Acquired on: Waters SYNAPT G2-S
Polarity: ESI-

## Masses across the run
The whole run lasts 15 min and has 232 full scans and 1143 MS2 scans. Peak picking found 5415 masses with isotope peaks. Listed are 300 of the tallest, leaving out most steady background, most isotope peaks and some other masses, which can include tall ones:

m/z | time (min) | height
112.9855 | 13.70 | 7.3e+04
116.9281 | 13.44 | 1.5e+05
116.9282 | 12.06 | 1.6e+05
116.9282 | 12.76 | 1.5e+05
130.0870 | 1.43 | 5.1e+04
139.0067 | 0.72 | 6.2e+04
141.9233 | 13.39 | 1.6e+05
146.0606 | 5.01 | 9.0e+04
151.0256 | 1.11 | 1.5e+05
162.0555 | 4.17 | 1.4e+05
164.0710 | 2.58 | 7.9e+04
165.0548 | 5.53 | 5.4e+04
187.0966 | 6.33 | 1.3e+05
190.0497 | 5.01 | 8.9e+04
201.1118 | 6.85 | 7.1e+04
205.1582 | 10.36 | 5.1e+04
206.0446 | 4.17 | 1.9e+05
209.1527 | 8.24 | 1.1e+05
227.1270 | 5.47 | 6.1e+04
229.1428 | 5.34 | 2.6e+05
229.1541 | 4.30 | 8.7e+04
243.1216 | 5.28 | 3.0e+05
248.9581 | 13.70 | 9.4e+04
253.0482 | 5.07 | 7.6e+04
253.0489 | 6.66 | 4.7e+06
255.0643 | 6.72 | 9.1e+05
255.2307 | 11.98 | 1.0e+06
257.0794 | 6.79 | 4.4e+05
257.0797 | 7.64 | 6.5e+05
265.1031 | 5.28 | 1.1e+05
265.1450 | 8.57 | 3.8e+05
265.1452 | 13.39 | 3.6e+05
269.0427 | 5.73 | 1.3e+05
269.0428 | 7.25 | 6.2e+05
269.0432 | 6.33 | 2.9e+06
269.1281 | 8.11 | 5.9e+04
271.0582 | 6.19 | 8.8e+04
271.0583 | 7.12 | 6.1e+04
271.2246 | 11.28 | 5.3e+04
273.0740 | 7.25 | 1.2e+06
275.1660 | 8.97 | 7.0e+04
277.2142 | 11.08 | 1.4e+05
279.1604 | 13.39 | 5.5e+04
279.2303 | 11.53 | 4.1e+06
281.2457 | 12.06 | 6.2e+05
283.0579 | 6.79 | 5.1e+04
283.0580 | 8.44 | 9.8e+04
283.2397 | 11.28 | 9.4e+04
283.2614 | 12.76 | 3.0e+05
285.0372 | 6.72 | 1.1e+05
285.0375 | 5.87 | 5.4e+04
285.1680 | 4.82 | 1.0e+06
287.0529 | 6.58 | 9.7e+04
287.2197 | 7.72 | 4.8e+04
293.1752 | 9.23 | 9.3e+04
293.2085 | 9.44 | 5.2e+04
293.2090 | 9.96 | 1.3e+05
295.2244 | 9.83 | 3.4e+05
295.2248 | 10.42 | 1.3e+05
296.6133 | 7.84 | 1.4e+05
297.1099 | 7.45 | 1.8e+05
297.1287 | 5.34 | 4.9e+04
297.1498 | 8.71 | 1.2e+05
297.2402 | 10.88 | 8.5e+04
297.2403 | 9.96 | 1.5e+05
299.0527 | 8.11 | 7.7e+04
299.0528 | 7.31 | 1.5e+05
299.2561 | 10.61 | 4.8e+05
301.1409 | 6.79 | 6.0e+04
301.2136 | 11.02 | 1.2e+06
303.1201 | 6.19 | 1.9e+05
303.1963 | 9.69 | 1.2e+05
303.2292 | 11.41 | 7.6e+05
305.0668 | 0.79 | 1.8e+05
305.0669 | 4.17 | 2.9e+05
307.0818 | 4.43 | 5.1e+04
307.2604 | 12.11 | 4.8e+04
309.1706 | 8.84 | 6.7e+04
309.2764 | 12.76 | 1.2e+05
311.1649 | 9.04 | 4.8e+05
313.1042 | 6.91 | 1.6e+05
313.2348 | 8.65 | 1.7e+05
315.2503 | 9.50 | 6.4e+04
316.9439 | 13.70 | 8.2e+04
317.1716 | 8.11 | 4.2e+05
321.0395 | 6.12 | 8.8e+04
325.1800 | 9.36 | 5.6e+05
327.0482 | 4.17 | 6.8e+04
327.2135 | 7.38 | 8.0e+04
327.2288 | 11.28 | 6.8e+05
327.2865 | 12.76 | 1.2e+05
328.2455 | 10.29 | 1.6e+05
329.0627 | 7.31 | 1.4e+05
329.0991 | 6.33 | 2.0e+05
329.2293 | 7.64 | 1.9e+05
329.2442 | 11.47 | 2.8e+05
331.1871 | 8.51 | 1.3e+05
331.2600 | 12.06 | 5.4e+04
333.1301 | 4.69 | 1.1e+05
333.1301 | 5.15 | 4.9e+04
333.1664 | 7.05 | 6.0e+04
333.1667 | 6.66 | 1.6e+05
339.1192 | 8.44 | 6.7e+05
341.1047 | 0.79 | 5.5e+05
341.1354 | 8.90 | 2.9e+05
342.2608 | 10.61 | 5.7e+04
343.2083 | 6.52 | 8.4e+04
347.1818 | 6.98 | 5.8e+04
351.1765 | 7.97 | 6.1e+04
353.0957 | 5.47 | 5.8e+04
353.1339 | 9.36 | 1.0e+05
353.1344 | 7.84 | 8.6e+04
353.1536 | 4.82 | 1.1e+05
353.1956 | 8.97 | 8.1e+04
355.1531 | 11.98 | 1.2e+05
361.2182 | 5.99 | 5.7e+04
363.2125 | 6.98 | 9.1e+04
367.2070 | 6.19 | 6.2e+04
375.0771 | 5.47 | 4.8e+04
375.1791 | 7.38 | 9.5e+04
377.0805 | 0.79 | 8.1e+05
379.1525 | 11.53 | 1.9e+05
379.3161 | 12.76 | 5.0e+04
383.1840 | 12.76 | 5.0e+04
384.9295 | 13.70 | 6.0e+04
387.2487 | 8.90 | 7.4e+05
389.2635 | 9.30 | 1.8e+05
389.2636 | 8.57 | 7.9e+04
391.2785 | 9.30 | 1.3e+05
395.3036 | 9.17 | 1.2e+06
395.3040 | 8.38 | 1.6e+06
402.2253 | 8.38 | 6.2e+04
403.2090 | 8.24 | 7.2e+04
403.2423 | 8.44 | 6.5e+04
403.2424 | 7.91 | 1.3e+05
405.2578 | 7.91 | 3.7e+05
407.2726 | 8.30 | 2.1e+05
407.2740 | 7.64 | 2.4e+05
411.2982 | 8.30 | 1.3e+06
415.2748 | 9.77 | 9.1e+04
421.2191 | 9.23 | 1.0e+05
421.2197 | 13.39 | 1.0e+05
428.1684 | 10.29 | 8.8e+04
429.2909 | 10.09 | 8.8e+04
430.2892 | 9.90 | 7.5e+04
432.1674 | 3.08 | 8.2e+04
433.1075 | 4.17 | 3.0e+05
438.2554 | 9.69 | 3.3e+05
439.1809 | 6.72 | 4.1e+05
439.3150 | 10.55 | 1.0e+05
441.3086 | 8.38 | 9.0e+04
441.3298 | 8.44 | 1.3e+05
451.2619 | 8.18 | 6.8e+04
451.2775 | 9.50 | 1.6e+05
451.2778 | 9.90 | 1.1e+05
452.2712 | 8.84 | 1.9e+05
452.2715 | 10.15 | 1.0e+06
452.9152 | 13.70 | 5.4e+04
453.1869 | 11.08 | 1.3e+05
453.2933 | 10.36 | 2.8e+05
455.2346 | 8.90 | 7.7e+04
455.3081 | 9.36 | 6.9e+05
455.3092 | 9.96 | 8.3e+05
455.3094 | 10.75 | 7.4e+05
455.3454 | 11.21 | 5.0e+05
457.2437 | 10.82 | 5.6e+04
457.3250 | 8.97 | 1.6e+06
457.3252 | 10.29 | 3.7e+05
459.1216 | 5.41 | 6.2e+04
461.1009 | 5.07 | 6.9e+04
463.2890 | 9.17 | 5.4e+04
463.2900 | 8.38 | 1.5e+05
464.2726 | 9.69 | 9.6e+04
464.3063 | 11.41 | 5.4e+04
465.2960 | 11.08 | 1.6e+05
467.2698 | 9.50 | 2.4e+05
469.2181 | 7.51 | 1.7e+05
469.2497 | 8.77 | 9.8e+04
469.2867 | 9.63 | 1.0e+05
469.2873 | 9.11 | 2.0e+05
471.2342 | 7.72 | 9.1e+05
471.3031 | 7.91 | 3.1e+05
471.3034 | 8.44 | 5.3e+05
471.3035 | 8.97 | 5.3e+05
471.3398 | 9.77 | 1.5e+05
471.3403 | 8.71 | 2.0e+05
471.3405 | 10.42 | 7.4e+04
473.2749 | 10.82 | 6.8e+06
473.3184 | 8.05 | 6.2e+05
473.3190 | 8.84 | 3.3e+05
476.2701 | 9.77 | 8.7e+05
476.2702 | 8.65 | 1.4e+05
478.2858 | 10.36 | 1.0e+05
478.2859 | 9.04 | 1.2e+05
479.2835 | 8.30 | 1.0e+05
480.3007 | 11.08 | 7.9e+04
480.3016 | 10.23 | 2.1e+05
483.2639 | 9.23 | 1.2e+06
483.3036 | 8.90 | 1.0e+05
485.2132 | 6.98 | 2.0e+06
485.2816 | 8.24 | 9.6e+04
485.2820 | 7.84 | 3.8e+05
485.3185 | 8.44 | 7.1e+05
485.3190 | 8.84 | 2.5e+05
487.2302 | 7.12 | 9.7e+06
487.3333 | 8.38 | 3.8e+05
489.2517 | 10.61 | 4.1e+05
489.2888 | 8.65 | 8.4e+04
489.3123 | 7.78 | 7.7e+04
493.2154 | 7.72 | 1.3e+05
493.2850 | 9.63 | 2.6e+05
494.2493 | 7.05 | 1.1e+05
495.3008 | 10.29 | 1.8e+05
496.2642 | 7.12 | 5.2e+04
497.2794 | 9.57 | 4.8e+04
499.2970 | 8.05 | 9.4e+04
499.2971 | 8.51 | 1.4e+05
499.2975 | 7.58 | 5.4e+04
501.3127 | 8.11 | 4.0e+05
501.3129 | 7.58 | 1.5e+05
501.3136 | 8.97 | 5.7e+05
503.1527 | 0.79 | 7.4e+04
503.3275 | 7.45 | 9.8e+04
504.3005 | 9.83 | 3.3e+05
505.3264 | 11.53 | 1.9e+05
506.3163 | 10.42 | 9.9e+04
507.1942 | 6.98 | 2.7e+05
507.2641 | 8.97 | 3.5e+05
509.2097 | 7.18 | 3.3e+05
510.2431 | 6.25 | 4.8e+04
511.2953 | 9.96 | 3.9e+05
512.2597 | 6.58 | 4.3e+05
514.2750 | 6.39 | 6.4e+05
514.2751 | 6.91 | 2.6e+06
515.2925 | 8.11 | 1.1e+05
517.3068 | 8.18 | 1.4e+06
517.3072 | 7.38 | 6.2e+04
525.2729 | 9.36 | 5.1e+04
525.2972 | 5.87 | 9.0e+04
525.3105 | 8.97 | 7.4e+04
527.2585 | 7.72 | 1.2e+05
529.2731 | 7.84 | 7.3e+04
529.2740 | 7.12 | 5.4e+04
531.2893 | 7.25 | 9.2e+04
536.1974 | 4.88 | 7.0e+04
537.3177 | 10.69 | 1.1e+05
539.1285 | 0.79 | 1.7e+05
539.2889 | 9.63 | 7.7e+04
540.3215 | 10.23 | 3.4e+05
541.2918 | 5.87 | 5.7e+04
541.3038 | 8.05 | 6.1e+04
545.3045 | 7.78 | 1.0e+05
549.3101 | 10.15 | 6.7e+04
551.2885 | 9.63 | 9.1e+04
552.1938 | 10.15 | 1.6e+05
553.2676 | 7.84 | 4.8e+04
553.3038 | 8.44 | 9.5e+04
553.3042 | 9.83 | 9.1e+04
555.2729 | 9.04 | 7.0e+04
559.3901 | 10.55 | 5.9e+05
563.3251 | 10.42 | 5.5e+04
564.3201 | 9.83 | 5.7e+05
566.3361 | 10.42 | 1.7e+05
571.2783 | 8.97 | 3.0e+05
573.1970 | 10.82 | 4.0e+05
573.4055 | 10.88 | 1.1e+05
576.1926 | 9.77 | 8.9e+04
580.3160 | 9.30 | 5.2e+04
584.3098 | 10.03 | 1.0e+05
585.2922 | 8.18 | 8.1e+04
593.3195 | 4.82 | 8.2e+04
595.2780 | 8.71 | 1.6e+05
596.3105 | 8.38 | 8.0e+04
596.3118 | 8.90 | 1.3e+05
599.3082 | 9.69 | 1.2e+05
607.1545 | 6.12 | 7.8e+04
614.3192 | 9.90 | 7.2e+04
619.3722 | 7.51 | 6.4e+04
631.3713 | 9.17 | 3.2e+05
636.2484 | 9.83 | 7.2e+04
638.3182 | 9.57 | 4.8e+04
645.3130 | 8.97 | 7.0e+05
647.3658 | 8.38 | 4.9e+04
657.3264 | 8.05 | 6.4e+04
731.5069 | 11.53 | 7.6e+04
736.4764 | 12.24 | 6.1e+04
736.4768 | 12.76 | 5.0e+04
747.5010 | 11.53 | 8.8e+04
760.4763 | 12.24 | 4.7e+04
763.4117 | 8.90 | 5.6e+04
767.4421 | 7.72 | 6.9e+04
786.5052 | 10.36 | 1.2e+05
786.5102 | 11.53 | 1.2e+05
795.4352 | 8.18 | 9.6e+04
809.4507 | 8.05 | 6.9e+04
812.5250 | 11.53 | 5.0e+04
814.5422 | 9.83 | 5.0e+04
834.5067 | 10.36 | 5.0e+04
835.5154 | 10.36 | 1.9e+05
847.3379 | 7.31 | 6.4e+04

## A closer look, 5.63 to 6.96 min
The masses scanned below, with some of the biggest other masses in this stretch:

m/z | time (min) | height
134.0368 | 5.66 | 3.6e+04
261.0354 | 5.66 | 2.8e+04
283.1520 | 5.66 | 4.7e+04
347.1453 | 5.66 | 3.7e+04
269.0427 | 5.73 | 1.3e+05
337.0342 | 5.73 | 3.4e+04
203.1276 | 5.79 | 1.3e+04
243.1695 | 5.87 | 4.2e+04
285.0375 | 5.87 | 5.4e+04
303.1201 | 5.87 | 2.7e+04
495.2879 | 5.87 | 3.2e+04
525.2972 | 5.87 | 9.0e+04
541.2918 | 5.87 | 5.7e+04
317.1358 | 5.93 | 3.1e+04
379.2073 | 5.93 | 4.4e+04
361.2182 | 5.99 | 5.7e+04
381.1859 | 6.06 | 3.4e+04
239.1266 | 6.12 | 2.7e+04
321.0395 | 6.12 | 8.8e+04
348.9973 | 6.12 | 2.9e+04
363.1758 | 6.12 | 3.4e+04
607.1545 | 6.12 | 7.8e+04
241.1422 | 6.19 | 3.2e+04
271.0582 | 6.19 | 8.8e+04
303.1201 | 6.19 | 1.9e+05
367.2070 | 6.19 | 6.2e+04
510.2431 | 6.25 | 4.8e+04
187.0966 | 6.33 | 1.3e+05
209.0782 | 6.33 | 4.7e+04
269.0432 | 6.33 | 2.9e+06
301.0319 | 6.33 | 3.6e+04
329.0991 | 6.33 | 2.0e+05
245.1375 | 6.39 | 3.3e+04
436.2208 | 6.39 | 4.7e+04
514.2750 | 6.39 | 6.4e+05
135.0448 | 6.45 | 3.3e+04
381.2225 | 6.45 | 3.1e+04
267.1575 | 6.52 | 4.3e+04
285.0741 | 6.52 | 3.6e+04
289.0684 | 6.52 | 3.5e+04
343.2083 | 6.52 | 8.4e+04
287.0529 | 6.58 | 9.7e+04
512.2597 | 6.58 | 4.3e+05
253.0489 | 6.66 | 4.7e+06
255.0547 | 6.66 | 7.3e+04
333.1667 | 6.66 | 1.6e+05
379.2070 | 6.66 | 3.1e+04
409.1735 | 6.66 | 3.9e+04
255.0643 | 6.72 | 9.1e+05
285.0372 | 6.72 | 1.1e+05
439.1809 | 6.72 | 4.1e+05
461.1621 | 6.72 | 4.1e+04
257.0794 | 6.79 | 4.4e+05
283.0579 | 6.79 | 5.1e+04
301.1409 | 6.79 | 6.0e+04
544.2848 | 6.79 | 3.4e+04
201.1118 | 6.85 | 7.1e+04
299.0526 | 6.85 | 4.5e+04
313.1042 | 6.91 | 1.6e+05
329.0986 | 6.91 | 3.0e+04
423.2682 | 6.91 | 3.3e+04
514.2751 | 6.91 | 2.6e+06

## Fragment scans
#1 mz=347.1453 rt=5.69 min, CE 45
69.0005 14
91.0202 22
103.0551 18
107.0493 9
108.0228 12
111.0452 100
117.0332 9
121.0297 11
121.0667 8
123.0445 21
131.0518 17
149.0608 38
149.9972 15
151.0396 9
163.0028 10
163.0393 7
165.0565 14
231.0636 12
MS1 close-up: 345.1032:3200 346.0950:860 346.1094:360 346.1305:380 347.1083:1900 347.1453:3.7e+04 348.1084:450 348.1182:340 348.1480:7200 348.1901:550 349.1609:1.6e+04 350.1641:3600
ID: Tentative formulas, best first: C14H23N2O8- 0.45. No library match.

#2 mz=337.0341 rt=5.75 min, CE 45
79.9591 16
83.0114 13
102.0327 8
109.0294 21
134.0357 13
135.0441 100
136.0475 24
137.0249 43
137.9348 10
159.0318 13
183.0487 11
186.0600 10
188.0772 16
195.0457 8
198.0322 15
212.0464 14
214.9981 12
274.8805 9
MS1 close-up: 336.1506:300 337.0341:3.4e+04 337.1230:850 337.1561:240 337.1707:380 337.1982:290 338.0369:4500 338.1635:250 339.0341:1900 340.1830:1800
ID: Ion formula probably C16H10NaO7-. Another ion of the same compound would help confirm this. Confidence 0.68.
Peak assignments: 109.0294 = C6H5O2-; 137.0249 = C7H5O3-; 195.0457 = C13H7O2-

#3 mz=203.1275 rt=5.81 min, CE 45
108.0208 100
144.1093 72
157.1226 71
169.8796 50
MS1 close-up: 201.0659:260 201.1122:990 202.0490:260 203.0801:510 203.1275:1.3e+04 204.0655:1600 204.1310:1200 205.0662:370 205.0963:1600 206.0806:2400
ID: Ion formula probably C10H19O4-.

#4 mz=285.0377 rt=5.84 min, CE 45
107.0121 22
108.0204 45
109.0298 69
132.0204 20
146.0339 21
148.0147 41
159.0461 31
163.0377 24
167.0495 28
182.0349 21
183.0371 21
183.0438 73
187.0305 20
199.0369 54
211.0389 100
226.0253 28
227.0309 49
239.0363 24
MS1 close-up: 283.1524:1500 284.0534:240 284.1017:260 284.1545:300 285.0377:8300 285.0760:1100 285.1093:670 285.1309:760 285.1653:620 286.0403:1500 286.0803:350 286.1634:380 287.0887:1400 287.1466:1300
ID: Ion formula probably C13H8F3O4-. Confidence 0.58.
Peak assignments: 107.0121 = C4H2F3-; 167.0495 = C12H7O-; 211.0389 = C11H6F3O- loss of C2H2O3; 227.0309 = C11H6F3O2- loss of C2H2O2

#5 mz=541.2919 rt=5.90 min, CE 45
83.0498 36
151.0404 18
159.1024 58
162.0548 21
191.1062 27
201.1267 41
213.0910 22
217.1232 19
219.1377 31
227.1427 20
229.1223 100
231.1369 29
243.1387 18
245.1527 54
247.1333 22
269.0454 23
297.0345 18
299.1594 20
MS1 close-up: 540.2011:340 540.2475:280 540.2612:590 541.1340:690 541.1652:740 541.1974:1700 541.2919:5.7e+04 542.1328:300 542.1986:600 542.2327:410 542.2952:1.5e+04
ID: Tentative formulas, best first: C30H41N2O7- 0.14. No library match.

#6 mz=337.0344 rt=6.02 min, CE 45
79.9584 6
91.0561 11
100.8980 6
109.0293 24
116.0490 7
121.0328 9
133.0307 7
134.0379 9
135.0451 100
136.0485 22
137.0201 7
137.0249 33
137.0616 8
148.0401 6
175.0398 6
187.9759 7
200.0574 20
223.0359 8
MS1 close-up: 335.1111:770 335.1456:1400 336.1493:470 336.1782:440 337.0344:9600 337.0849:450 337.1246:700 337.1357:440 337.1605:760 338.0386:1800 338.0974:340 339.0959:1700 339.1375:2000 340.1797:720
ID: By mass alone: 91.0561 C7H7-. Tentative formulas, best first: C10H13N2O9S- 0.36. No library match.

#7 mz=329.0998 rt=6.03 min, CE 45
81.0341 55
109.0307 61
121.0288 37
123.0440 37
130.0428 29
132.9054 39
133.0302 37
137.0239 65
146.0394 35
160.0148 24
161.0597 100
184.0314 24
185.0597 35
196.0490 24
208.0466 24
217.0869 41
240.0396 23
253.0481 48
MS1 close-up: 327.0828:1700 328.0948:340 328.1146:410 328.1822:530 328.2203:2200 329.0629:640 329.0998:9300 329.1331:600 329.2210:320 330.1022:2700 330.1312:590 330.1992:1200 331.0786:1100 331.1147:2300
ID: Tentative formulas, best first: C14H21N2O3S2- 0.33. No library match.

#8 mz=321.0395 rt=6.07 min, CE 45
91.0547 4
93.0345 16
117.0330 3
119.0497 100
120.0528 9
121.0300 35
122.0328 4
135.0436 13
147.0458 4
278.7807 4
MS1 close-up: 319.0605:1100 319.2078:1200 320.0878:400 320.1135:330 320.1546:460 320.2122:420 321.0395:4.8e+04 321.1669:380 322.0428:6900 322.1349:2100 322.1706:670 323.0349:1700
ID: Tentative formulas, best first: C12H10N4O5P- 0.09. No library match.

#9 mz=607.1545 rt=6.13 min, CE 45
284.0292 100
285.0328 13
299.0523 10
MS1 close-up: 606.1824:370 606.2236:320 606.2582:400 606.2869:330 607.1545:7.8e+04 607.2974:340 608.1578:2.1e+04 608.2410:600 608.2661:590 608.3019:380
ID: Tentative formulas, best first: C25H27N4O14- 0.20. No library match.

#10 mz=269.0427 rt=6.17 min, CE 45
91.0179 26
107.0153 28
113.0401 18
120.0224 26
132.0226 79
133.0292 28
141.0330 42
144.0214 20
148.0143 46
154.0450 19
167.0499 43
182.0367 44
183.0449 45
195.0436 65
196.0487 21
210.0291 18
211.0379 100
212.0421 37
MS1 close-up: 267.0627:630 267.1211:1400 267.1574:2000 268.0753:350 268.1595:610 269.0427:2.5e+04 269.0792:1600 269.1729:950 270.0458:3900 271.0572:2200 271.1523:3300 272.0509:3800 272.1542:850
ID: Ion formula probably C13H8F3O3-. Confidence 0.58.
Peak assignments: 195.0436 = C11H6F3- loss of C2H2O3; 211.0379 = C11H6F3O- loss of C2H2O2

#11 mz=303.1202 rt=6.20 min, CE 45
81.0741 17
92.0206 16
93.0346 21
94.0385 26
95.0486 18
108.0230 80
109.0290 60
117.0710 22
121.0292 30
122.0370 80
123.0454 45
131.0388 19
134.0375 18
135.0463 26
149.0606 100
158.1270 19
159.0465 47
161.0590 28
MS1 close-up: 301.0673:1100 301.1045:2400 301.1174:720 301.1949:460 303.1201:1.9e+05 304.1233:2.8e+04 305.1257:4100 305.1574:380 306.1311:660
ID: By mass alone: 117.0710 C9H9-. Formula: undetermined. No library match.

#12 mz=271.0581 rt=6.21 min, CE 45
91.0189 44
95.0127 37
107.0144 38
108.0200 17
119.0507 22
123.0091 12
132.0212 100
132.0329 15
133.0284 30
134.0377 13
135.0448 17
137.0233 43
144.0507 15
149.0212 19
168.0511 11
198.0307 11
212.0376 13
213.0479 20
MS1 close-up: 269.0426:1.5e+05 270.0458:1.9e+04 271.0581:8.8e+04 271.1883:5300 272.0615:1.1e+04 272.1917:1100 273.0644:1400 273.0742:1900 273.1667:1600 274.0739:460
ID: Formula: undetermined. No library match.

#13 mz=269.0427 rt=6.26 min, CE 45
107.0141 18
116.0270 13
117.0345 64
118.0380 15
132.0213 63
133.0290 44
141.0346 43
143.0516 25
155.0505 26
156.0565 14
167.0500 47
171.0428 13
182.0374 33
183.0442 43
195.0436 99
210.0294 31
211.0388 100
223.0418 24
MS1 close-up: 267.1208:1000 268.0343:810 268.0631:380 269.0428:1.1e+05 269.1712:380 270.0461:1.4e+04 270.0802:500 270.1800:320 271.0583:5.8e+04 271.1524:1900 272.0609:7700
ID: Ion formula probably C13H8F3O3-. Confidence 0.63.
Peak assignments: 133.0290 = C8H5O2-; 171.0428 = C9H6F3- loss of C4H2O3; 195.0436 = C11H6F3- loss of C2H2O3; 211.0388 = C11H6F3O- loss of C2H2O2

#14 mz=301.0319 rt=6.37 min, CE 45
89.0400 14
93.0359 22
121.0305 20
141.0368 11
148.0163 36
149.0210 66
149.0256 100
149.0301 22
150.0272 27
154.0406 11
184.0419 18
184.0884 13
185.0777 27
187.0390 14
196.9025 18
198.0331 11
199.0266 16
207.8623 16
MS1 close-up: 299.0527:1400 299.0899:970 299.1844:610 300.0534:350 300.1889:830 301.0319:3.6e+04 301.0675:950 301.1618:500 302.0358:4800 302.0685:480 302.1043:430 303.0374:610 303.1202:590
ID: By mass alone: 89.0400 C7H5-. Tentative formulas, best first: C11H13N2O4S2- 0.23. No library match.

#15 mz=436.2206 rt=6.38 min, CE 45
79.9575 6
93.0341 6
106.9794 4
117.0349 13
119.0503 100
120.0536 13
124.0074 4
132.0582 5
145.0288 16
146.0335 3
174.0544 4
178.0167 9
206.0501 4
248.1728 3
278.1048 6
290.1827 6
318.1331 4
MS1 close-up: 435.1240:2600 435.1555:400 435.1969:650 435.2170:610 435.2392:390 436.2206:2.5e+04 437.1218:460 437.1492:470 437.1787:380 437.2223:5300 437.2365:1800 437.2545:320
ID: Ion C25H30N3O4-, likely [M-H]- of C25H31N3O4; structure open. Confidence 0.87.
Peak assignments: 93.0341 = C6H5O-; 117.0349 = C8H5O-; 119.0503 = C8H7O-; 145.0288 = C9H5O2-
Structure candidates for C25H31N3O4 [M-H]-, most likely first: 0.12 Dicoumaroyl Spermidine, O=C(C=Cc1ccc(O)cc1)NCCCCNCCCNC(=O)C=Cc1ccc(O)cc1; 0.11 NCCCNCCCCN(C(=O)C=Cc1ccc(O)cc1)C(=O)C=Cc1ccc(O)cc1; 0.77 other

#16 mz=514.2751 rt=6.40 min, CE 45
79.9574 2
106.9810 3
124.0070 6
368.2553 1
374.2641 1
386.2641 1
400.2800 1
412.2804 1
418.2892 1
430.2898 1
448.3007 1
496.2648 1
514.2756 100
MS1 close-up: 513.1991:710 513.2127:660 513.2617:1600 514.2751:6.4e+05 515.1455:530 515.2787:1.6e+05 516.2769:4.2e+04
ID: Losses from the precursor: H2O to 496.2648. Tentative formulas, best first: C28H40N3O4S- 0.26. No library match.

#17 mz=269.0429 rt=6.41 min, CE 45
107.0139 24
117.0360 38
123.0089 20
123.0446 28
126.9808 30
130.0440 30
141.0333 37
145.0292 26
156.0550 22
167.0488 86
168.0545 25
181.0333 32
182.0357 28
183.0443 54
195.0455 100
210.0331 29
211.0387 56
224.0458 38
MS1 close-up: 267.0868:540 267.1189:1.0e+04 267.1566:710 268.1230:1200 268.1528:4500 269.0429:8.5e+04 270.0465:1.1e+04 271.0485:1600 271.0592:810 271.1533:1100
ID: Losses from the precursor: C3H2O3 to 183.0443. Formula: undetermined. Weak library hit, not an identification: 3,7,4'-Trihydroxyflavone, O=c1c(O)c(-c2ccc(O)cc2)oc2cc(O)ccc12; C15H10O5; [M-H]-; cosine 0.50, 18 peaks.

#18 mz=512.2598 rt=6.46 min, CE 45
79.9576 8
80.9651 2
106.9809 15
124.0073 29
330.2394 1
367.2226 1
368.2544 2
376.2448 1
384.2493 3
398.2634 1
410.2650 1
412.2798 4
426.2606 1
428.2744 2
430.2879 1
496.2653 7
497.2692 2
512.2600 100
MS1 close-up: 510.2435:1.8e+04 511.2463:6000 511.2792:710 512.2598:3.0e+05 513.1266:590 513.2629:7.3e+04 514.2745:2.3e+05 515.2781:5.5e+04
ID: Tentative formulas, best first: C28H38N3O4S- 0.15. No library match.

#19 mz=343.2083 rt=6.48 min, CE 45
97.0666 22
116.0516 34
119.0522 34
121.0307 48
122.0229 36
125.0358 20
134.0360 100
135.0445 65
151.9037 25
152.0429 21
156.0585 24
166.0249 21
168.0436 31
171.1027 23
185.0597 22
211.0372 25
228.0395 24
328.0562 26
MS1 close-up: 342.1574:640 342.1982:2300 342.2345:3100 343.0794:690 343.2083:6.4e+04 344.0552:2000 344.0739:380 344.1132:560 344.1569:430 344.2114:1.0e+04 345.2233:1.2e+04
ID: By mass alone: 116.0516 C8H6N-. Formula: undetermined. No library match.

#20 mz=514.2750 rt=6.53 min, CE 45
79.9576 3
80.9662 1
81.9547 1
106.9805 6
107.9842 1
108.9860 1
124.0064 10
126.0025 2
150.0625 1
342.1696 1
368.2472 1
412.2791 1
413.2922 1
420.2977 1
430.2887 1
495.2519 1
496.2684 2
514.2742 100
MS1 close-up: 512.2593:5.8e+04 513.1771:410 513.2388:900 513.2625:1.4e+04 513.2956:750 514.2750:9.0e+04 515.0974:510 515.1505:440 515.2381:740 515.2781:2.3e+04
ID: Tentative formulas, best first: C28H40N3O4S- 0.08. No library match.

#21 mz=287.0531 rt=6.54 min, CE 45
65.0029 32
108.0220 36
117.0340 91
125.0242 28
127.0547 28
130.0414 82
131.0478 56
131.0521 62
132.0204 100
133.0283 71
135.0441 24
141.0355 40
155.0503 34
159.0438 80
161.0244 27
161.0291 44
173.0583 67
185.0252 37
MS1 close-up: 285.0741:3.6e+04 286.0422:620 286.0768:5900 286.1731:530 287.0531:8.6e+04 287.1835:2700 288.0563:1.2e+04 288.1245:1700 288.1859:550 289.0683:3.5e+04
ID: Formula: undetermined. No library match.

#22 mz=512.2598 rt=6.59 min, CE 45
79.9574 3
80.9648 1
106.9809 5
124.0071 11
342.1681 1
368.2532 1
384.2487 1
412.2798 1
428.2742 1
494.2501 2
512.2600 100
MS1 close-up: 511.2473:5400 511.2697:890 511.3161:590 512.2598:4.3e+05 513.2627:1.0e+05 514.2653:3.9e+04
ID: Losses from the precursor: H2O to 494.2501. Tentative formulas, best first: C28H38N3O4S- 0.32. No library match.

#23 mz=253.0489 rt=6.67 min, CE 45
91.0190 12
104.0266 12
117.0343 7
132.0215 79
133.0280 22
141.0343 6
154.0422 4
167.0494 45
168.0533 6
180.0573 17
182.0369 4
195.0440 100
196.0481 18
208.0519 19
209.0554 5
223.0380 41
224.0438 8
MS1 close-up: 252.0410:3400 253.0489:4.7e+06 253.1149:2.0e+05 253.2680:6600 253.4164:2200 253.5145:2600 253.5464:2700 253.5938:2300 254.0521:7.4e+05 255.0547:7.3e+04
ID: Ion C15H9O4-, likely [M-H]- of C15H10O4; structure open. Confidence 0.98.
Peak assignments: 117.0343 = C8H5O-; 167.0494 = C12H7O- loss of C3H2O3; 195.0440 = C13H7O2- loss of C2H2O2

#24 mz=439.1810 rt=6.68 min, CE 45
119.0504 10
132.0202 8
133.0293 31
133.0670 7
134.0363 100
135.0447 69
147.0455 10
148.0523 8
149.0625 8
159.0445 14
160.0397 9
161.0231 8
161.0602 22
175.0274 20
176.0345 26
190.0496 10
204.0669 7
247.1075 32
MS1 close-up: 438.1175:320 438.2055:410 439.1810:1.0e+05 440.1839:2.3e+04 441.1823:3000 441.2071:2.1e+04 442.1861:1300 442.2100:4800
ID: Tentative formulas, best first: C23H27N4O3S- 0.32. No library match.

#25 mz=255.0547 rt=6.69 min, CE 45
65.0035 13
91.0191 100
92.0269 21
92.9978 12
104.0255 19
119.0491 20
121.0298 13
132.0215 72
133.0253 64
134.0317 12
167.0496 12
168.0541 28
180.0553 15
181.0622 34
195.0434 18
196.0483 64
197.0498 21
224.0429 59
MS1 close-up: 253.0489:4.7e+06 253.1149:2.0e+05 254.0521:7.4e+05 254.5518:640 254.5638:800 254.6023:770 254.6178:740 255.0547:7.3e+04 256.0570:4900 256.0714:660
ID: Tentative formulas, best first: C10H12N2O4P- 0.54. Under C10H12N2O4P-: assigned product ions: 119.0491 C8H7O-, 65.0035 C4HO-. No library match.

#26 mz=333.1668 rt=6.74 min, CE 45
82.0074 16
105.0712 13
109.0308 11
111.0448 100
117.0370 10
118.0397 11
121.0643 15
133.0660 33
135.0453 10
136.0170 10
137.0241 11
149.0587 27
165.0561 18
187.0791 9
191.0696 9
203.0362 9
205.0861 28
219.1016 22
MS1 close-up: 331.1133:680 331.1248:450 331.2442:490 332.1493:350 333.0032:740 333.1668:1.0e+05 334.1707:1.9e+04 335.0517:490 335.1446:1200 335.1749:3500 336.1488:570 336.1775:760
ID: By mass alone: 105.0712 C8H9-. Formula: undetermined. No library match.

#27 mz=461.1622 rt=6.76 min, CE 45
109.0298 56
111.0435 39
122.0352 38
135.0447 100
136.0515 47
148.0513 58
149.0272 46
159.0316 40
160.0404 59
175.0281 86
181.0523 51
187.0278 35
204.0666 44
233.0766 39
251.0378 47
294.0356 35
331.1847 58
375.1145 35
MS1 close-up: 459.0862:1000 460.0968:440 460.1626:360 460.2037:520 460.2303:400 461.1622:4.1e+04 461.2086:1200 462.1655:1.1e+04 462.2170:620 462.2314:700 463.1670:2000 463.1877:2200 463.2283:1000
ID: Formula: undetermined. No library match.

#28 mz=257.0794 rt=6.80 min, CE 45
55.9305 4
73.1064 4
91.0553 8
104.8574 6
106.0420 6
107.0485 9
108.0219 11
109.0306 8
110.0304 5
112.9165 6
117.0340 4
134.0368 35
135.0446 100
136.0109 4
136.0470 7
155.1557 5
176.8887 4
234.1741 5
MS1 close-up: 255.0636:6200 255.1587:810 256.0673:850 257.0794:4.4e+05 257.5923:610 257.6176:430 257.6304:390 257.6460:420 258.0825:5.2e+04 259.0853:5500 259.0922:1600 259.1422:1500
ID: By mass alone: 109.0306 C6H5O2-, 91.0553 C7H7-. Formula: undetermined. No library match.

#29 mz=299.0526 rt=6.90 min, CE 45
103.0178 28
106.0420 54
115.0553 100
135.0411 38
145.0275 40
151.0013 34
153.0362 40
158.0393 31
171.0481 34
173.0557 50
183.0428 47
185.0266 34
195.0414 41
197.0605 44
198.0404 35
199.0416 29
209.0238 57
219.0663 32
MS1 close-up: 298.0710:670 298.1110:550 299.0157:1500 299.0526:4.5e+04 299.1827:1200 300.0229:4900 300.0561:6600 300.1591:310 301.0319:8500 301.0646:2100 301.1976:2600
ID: By mass alone: 173.0557 C6H9N2O4-, 115.0553 C9H7-. Formula: undetermined. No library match.

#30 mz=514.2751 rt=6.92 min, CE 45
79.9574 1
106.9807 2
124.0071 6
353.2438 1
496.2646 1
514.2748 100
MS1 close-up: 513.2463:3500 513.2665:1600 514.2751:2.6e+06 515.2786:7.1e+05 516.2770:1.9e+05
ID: Losses from the precursor: H2O to 496.2646. Tentative formulas, best first: C28H40N3O4S- 0.29. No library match.

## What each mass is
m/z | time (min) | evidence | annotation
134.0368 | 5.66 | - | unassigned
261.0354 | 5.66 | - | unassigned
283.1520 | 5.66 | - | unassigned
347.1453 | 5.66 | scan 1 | unassigned
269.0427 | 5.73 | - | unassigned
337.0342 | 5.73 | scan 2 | tentatively C16H10NaO7-
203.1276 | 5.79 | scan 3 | tentatively C10H19O4-
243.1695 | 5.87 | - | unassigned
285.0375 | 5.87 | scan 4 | tentatively C13H8F3O4-
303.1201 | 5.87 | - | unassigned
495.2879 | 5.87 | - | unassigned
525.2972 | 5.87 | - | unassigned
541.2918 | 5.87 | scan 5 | unassigned
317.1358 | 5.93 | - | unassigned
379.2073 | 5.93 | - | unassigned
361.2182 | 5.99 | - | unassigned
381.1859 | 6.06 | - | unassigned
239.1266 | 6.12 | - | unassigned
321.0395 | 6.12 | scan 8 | unassigned
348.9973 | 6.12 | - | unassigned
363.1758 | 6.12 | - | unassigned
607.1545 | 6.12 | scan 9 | unassigned
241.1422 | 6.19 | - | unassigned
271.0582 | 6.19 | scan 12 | unassigned
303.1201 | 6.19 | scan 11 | unassigned
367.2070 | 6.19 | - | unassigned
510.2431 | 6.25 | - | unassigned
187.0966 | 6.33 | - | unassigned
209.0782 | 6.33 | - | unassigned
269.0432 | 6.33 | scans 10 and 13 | tentatively C13H8F3O3-
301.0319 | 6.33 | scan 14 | unassigned
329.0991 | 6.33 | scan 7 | unassigned
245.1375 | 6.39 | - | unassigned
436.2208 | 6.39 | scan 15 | probably C25H31N3O4 [M-H]-
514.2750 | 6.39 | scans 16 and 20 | unassigned
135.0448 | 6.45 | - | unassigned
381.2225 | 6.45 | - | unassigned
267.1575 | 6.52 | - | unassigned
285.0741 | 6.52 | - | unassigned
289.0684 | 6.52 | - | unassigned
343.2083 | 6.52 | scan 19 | unassigned
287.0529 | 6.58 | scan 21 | unassigned
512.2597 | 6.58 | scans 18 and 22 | unassigned
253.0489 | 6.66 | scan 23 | probably C15H10O4 [M-H]-
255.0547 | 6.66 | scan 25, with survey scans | probably an isotope peak of 253.0489
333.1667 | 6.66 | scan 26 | unassigned
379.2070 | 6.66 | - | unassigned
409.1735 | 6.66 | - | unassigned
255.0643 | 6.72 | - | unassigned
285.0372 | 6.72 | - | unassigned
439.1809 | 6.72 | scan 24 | unassigned
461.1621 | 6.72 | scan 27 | unassigned
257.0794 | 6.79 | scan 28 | unassigned
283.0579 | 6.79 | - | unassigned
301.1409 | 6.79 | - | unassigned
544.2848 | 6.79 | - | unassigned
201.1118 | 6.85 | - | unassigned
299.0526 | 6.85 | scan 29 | unassigned
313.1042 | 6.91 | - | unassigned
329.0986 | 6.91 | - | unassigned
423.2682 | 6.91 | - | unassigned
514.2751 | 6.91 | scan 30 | unassigned